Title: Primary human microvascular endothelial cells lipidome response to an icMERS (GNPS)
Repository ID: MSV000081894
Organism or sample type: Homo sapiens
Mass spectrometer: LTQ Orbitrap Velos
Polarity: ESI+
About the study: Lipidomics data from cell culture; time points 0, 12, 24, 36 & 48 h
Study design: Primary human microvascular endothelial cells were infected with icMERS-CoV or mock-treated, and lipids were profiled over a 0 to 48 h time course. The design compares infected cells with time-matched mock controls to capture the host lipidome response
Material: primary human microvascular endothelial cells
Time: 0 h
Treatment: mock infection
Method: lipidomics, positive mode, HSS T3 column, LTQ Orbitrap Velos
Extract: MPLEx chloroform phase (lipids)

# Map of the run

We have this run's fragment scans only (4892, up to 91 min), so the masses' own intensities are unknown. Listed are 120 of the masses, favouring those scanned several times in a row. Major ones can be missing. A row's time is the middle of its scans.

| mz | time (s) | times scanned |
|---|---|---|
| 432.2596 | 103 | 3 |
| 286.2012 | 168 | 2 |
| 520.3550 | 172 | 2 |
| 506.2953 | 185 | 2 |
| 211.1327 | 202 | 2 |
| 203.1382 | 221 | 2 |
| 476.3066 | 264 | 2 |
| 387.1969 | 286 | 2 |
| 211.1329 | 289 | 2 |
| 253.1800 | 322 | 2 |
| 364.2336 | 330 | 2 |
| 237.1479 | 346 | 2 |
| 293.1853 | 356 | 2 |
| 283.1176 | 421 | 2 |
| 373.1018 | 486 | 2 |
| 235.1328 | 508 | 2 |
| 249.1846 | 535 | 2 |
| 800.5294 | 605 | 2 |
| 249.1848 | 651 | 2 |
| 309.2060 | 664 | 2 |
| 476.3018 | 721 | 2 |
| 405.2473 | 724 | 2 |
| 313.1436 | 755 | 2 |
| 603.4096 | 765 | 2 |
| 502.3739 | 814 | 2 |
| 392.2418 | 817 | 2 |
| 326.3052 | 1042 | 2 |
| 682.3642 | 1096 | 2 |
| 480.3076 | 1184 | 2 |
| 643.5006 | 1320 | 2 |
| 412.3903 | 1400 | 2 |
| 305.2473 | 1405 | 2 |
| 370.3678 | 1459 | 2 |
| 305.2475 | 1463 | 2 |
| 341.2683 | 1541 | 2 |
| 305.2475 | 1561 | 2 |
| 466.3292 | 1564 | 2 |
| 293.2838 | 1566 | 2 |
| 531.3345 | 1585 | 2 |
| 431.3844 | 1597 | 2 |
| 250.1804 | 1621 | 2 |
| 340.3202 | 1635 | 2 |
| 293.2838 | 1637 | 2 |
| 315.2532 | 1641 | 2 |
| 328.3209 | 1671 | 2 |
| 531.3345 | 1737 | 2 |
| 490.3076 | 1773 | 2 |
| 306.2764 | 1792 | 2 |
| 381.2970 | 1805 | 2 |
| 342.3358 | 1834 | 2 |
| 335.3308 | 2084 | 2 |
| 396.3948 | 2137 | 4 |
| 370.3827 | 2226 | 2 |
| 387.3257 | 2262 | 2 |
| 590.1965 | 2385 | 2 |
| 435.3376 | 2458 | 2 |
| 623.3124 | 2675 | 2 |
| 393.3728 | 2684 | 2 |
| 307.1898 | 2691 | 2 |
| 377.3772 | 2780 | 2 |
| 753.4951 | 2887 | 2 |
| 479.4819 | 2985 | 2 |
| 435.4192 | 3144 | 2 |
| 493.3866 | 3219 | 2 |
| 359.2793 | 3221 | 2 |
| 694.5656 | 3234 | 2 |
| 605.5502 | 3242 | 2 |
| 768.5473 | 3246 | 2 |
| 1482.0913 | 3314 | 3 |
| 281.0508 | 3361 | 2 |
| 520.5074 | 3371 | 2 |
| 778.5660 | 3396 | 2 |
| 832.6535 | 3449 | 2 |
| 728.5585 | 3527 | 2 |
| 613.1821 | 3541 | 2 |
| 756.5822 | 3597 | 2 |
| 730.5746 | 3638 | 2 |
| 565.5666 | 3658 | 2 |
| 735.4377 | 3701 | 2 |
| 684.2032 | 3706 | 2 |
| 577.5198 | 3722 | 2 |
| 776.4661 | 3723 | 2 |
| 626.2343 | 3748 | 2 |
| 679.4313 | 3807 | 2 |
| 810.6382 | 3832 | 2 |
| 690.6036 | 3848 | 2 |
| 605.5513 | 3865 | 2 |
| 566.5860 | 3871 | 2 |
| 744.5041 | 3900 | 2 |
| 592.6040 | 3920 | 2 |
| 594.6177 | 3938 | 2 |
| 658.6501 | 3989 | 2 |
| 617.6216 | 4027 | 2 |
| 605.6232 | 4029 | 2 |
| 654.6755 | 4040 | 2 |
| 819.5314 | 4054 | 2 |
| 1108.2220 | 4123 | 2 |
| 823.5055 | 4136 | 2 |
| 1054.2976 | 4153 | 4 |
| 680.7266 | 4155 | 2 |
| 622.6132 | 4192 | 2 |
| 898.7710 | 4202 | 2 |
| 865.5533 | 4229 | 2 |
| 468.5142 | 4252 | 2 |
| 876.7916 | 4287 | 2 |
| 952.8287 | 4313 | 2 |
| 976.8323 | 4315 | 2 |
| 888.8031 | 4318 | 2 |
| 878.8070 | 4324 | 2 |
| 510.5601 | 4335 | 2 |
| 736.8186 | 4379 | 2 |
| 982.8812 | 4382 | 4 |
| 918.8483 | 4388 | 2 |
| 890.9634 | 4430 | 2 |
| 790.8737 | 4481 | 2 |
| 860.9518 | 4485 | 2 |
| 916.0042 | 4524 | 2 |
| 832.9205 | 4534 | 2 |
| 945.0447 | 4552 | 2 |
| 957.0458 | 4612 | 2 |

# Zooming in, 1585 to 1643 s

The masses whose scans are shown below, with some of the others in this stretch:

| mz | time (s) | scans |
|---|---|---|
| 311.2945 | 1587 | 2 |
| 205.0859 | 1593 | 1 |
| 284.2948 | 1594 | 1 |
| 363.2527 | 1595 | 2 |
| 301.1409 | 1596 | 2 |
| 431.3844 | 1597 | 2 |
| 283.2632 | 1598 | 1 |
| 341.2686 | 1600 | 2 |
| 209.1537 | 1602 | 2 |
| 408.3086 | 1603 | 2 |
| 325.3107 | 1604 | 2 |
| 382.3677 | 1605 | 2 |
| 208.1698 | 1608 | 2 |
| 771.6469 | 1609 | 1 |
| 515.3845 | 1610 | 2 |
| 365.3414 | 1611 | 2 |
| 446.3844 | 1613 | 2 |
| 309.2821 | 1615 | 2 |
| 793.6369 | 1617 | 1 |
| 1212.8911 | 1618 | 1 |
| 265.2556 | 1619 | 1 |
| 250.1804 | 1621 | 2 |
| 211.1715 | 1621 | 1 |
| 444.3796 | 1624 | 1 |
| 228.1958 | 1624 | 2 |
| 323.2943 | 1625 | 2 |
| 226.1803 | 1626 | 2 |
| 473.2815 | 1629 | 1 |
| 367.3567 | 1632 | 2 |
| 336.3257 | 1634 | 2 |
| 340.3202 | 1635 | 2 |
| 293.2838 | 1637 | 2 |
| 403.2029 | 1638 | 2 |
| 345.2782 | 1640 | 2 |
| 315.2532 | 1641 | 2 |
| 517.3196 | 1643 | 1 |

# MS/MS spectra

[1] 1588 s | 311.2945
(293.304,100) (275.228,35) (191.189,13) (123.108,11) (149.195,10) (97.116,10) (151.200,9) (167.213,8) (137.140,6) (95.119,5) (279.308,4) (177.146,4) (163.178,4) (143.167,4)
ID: Tentative composition C20H39O2+. Much of the strong signal is not assigned to this ion.

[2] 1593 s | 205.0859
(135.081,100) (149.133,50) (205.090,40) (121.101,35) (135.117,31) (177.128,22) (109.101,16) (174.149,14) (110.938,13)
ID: Tentative composition C12H13O3+. This scan alone may not settle the call.

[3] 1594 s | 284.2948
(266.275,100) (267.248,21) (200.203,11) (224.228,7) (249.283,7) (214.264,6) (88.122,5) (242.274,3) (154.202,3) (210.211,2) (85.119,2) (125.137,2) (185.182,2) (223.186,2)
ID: Tentative composition C18H38NO+. Much of the strong signal is not assigned to this ion.

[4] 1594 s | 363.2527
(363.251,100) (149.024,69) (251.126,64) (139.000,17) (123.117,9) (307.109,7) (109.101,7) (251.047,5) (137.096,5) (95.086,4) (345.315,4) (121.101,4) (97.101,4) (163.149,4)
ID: Fragments with one fitting formula: 163.149 C12H19+, 137.096 C9H13O+, 123.117 C9H15+, 121.101 C9H13+, 109.101 C8H13+, 97.101 C7H13+, 95.086 C7H11+.

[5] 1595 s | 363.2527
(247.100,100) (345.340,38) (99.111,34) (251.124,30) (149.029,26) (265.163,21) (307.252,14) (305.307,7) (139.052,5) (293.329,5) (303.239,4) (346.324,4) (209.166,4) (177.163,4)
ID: Tentative composition C22H35O4+. Much of the strong signal is not assigned to this ion.

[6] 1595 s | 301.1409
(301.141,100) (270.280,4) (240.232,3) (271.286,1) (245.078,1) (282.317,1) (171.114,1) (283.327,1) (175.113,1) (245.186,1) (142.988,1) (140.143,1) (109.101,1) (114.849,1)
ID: Precursor loses C4H8 to 245.078. Fragments with one fitting formula: 109.101 C8H13+.

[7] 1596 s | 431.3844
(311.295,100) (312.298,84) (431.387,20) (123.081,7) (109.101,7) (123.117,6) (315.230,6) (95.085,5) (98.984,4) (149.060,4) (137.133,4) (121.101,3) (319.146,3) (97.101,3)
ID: Fragments with one fitting formula: 123.117 C9H15+, 123.081 C8H11O+, 109.101 C8H13+.

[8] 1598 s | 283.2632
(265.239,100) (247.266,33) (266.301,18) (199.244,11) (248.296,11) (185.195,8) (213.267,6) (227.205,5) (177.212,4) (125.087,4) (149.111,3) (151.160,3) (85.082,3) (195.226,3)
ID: Tentative composition C18H35O2+. Much of the strong signal is not assigned to this ion.

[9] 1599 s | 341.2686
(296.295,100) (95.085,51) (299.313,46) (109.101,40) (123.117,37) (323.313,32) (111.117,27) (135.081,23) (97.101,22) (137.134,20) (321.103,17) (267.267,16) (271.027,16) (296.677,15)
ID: Tentative composition C20H37O4+. This ion alone may not settle the call.

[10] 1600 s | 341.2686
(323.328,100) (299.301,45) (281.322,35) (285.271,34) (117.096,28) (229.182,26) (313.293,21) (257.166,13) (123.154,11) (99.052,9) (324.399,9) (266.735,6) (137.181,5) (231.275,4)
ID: Tentative composition C20H37O4+. This ion alone may not settle the call. Much of the strong signal is not assigned to this ion.

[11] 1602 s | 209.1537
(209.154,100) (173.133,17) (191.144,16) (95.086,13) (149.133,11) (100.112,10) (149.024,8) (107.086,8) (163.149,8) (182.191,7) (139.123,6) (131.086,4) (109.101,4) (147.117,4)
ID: Ion C13H21O2+, likely [M+H]+ of C13H20O2; structure open. Estimated probability 0.75.
Peak assignments:
209.154 C13H21O2+ precursor
191.144 C13H19O+ (H2O lost)
173.133 C13H17+ (2 H2O lost)
163.149 C12H19+ (CH2O2 lost)
149.133 C11H17+ (C2H4O2 lost)
147.117 C11H15+ (C2H6O2 lost)
131.086 C10H11+
109.101 C8H13+ (C5H8O2 lost)
107.086 C8H11+ (C5H10O2 lost)
95.086 C7H11+ (C6H10O2 lost)

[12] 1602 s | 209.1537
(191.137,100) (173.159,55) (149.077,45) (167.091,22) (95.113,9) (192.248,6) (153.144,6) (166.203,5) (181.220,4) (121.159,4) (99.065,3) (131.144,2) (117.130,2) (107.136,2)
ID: Composition C13H21O2+; not identified further. This scan alone may not settle the call. Much of the strong signal is not assigned to this ion.

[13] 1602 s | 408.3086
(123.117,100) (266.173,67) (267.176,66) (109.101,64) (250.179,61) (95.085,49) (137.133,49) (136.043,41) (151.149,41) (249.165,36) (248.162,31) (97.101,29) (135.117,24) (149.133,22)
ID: Fragments with one fitting formula: 151.149 C11H19+, 149.133 C11H17+, 137.133 C10H17+, 135.117 C10H15+, 123.117 C9H15+, 109.101 C8H13+, 97.101 C7H13+, 95.085 C7H11+.

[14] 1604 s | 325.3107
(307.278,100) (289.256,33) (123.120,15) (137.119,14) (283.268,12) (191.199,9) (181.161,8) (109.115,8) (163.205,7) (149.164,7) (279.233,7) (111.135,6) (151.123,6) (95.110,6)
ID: Composition C21H41O2+; not identified further. This scan alone may not settle the call. Much of the strong signal is not assigned to this ion.

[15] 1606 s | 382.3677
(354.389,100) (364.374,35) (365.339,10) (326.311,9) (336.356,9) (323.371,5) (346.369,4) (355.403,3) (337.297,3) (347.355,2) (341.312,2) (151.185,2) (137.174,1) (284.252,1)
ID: Composition C24H48NO2+; not identified further. This scan alone may not settle the call. Much of the strong signal is not assigned to this ion.

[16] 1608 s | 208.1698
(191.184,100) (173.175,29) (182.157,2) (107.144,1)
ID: Composition C13H22NO+; not identified further. This scan alone may not settle the call. Much of the strong signal is not assigned to this ion.

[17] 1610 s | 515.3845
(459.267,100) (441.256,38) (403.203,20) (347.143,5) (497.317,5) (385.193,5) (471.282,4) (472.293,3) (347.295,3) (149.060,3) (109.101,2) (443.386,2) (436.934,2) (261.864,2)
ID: Tentative composition C31H51N2O4+. This scan alone may not settle the call. Much of the strong signal is not assigned to this ion.

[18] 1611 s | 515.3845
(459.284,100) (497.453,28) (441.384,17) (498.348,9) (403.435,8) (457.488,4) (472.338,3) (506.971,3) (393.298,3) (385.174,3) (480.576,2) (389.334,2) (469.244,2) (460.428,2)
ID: Tentative composition C31H51N2O4+. This scan alone may not settle the call. Much of the strong signal is not assigned to this ion.

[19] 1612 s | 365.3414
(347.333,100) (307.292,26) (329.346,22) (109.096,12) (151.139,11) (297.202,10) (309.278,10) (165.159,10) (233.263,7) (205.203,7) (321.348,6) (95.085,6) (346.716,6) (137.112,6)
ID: Tentative composition C24H45O2+.

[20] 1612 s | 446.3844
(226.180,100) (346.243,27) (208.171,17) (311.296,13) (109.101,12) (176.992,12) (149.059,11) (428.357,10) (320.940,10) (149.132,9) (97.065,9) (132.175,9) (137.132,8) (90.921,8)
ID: Ranked ion formulas (unconfirmed): C25H52NO5+ 0.75. Under C25H52NO5+: assigned product ions: 311.296 C20H39O2+, 226.180 C13H24NO2+, 208.171 C13H22NO+, 149.132 C11H17+, 149.059 C9H9O2+, 137.132 C10H17+, 109.101 C8H13+, 97.065 C6H9O+.

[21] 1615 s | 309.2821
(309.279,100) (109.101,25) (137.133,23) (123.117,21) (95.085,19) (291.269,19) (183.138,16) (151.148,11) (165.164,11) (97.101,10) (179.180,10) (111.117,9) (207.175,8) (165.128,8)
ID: Fragments with one fitting formula: 109.101 C8H13+, 97.101 C7H13+, 95.085 C7H11+.

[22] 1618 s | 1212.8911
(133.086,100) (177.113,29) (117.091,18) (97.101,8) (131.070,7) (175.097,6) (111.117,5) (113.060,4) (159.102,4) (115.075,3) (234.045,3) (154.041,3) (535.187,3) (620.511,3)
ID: Fragments with one fitting formula: 133.086 C6H13O3+, 131.070 C6H11O3+, 117.091 C6H13O2+, 111.117 C8H15+, 97.101 C7H13+.

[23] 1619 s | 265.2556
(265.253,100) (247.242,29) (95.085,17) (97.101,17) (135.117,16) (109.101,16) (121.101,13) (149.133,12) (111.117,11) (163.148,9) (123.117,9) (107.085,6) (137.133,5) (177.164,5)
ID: No confident match or formula.

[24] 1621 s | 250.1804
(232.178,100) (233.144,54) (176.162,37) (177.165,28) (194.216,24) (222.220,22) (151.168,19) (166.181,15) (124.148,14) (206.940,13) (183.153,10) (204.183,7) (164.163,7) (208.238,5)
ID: Tentative composition C15H24NO2+. This scan alone may not settle the call. Much of the strong signal is not assigned to this ion.

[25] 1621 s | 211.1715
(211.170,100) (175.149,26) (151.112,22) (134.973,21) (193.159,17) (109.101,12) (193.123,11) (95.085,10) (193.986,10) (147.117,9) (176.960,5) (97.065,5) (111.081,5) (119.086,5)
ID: Tentative composition C13H23O2+. Estimated probability 0.90.
Peak assignments:
211.170 C13H23O2+ precursor
193.159 C13H21O+ (H2O lost)
175.149 C13H19+ (2 H2O lost)
151.112 C10H15O+ (C3H8O lost)
147.117 C11H15+
111.081 C7H11O+ (C6H12O lost)
109.101 C8H13+ (C5H10O2 lost)
97.065 C6H9O+ (C7H14O lost)
95.085 C7H11+ (C6H12O2 lost)

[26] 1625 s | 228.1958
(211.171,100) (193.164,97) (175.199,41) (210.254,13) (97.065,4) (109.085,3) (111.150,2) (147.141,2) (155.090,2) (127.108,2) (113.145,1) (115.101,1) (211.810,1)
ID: Tentative composition C13H26NO2+. Much of the strong signal is not assigned to this ion.

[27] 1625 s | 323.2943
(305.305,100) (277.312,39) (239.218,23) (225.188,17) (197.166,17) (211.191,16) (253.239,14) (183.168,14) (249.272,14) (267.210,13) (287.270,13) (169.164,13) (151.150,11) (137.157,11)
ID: Composition C21H39O2+; not identified further. This scan alone may not settle the call. Much of the strong signal is not assigned to this ion.

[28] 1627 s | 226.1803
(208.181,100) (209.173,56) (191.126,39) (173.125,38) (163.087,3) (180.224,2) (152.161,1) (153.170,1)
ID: Tentative composition C13H24NO2+. This scan alone may not settle the call. Much of the strong signal is not assigned to this ion.

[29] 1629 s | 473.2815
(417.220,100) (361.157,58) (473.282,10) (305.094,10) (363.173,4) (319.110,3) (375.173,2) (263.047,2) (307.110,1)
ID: Ion C28H42O4P+, likely [M+H]+ of C28H41O4P; structure open. Estimated probability 0.92. Likely class: Organic phosphoric acids and derivatives.
Peak assignments:
473.282 C28H42O4P+ precursor
417.220 C24H34O4P+ (C4H8 lost)
361.157 C20H26O4P+ (C8H16 lost)
305.094 C16H18O4P+ (C12H24 lost)
Possible structures for C28H41O4P [M+H]+ (probability):
CC(C)(C)c1cc2c(c(C(C)(C)C)c1)OP(=O)(O)Oc1c-2cc(C(C)(C)C)cc1C(C)(C)C: 0.49
CCCc1cc2c(c(C(C)(C)C)c1)OP(=O)(O)Oc1c(cc(CCC)cc1C(C)(C)C)CC2: 0.03
not listed: 0.48

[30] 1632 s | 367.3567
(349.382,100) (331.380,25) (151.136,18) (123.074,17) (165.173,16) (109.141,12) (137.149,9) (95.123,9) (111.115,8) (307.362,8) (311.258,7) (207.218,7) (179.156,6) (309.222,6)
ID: Tentative composition C24H47O2+. Much of the strong signal is not assigned to this ion.

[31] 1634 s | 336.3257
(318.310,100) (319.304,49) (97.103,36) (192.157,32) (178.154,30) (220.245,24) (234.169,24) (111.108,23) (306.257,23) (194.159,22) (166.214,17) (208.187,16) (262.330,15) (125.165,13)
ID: Composition C22H42NO+; not identified further. This scan alone may not settle the call. Much of the strong signal is not assigned to this ion.

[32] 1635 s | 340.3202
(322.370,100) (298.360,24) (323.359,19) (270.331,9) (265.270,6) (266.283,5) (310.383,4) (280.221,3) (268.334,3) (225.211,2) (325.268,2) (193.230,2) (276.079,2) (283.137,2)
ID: Composition C21H42NO2+; not identified further. This scan alone may not settle the call. Much of the strong signal is not assigned to this ion.

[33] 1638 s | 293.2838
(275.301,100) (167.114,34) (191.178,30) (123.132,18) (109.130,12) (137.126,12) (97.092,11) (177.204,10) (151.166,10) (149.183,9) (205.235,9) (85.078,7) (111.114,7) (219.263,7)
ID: Composition C20H37O+; not identified further. This scan alone may not settle the call. Much of the strong signal is not assigned to this ion.

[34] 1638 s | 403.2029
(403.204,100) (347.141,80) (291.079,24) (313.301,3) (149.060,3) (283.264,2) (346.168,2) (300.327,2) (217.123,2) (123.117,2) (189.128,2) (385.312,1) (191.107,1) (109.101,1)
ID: Tentative composition C23H32O4P+. Estimated probability 0.67.
Peak assignments:
403.204 C23H32O4P+ precursor
347.141 C19H24O4P+ (C4H8 lost)
291.079 C15H16O4P+ (C8H16 lost)
Possible structures for C23H31O4P [M+H]+ (probability):
Cc1cc2c(c(C(C)(C)C)c1)OP(=O)(O)Oc1c(cc(C)cc1C(C)(C)C)C2: 0.46
not listed: 0.54

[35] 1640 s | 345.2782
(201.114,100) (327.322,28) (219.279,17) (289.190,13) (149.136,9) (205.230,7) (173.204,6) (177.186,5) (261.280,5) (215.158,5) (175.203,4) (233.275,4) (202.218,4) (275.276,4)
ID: Composition C23H37O2+; not identified further. This scan alone may not settle the call. Much of the strong signal is not assigned to this ion.

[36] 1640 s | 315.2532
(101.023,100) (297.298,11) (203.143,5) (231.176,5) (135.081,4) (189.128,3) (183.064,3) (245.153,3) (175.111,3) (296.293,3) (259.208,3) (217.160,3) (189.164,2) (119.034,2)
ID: Fragments with one fitting formula: 101.023 C4H5O3+. Ranked ion formulas (unconfirmed): C18H35O4+ 0.41.

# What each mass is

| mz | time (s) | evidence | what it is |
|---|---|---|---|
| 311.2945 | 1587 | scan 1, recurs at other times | tentatively C20H39O2+ (the spectrum may be mixed) (perhaps background, or a peak's tail) |
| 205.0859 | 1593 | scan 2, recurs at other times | tentatively C12H13O3+ (perhaps background, or a peak's tail) |
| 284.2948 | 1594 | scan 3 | tentatively C18H38NO+ (the spectrum may be mixed) |
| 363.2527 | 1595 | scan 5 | tentatively C22H35O4+ (the spectrum may be mixed) |
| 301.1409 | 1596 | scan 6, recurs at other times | unknown (perhaps background, or a peak's tail) |
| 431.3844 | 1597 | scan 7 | unknown |
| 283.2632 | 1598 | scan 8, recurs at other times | tentatively C18H35O2+ (the spectrum may be mixed) (perhaps background, or a peak's tail) |
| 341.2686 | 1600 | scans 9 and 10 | tentatively C20H37O4+ |
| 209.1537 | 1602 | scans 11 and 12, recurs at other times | probably C13H20O2 [M+H]+ (perhaps background, or a peak's tail) |
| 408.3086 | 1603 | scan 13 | unknown |
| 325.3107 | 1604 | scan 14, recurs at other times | probably C21H41O2+ (the spectrum may be mixed) (perhaps background, or a peak's tail) |
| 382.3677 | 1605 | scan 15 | probably C24H48NO2+ (the spectrum may be mixed) |
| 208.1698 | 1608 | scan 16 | probably C13H22NO+ (the spectrum may be mixed) |
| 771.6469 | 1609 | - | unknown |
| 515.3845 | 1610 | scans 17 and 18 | tentatively C31H51N2O4+ (the spectrum may be mixed) |
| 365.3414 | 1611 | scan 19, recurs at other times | tentatively C24H45O2+ (perhaps background, or a peak's tail) |
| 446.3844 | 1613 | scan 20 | unknown |
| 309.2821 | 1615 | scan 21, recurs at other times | unknown (perhaps background, or a peak's tail) |
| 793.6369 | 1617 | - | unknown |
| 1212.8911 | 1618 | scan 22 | unknown |
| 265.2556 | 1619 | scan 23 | unknown |
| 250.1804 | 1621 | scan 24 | tentatively C15H24NO2+ (the spectrum may be mixed) |
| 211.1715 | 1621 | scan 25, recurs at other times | tentatively C13H23O2+ (perhaps background, or a peak's tail) |
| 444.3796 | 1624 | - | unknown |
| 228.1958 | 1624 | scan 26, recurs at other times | tentatively C13H26NO2+ (the spectrum may be mixed) (perhaps background, or a peak's tail) |
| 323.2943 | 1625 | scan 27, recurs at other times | probably C21H39O2+ (the spectrum may be mixed) (perhaps background, or a peak's tail) |
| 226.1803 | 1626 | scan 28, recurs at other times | tentatively C13H24NO2+ (the spectrum may be mixed) (perhaps background, or a peak's tail) |
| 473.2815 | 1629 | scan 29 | probably C28H41O4P [M+H]+ |
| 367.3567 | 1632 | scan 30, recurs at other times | tentatively C24H47O2+ (the spectrum may be mixed) (perhaps background, or a peak's tail) |
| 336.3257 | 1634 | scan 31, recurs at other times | probably C22H42NO+ (the spectrum may be mixed) (perhaps background, or a peak's tail) |
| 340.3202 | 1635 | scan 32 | probably C21H42NO2+ (the spectrum may be mixed) |
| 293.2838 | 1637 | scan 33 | probably C20H37O+ (the spectrum may be mixed) |
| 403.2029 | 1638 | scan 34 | tentatively C23H32O4P+ |
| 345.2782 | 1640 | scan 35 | probably C23H37O2+ (the spectrum may be mixed) |
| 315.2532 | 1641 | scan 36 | unknown |
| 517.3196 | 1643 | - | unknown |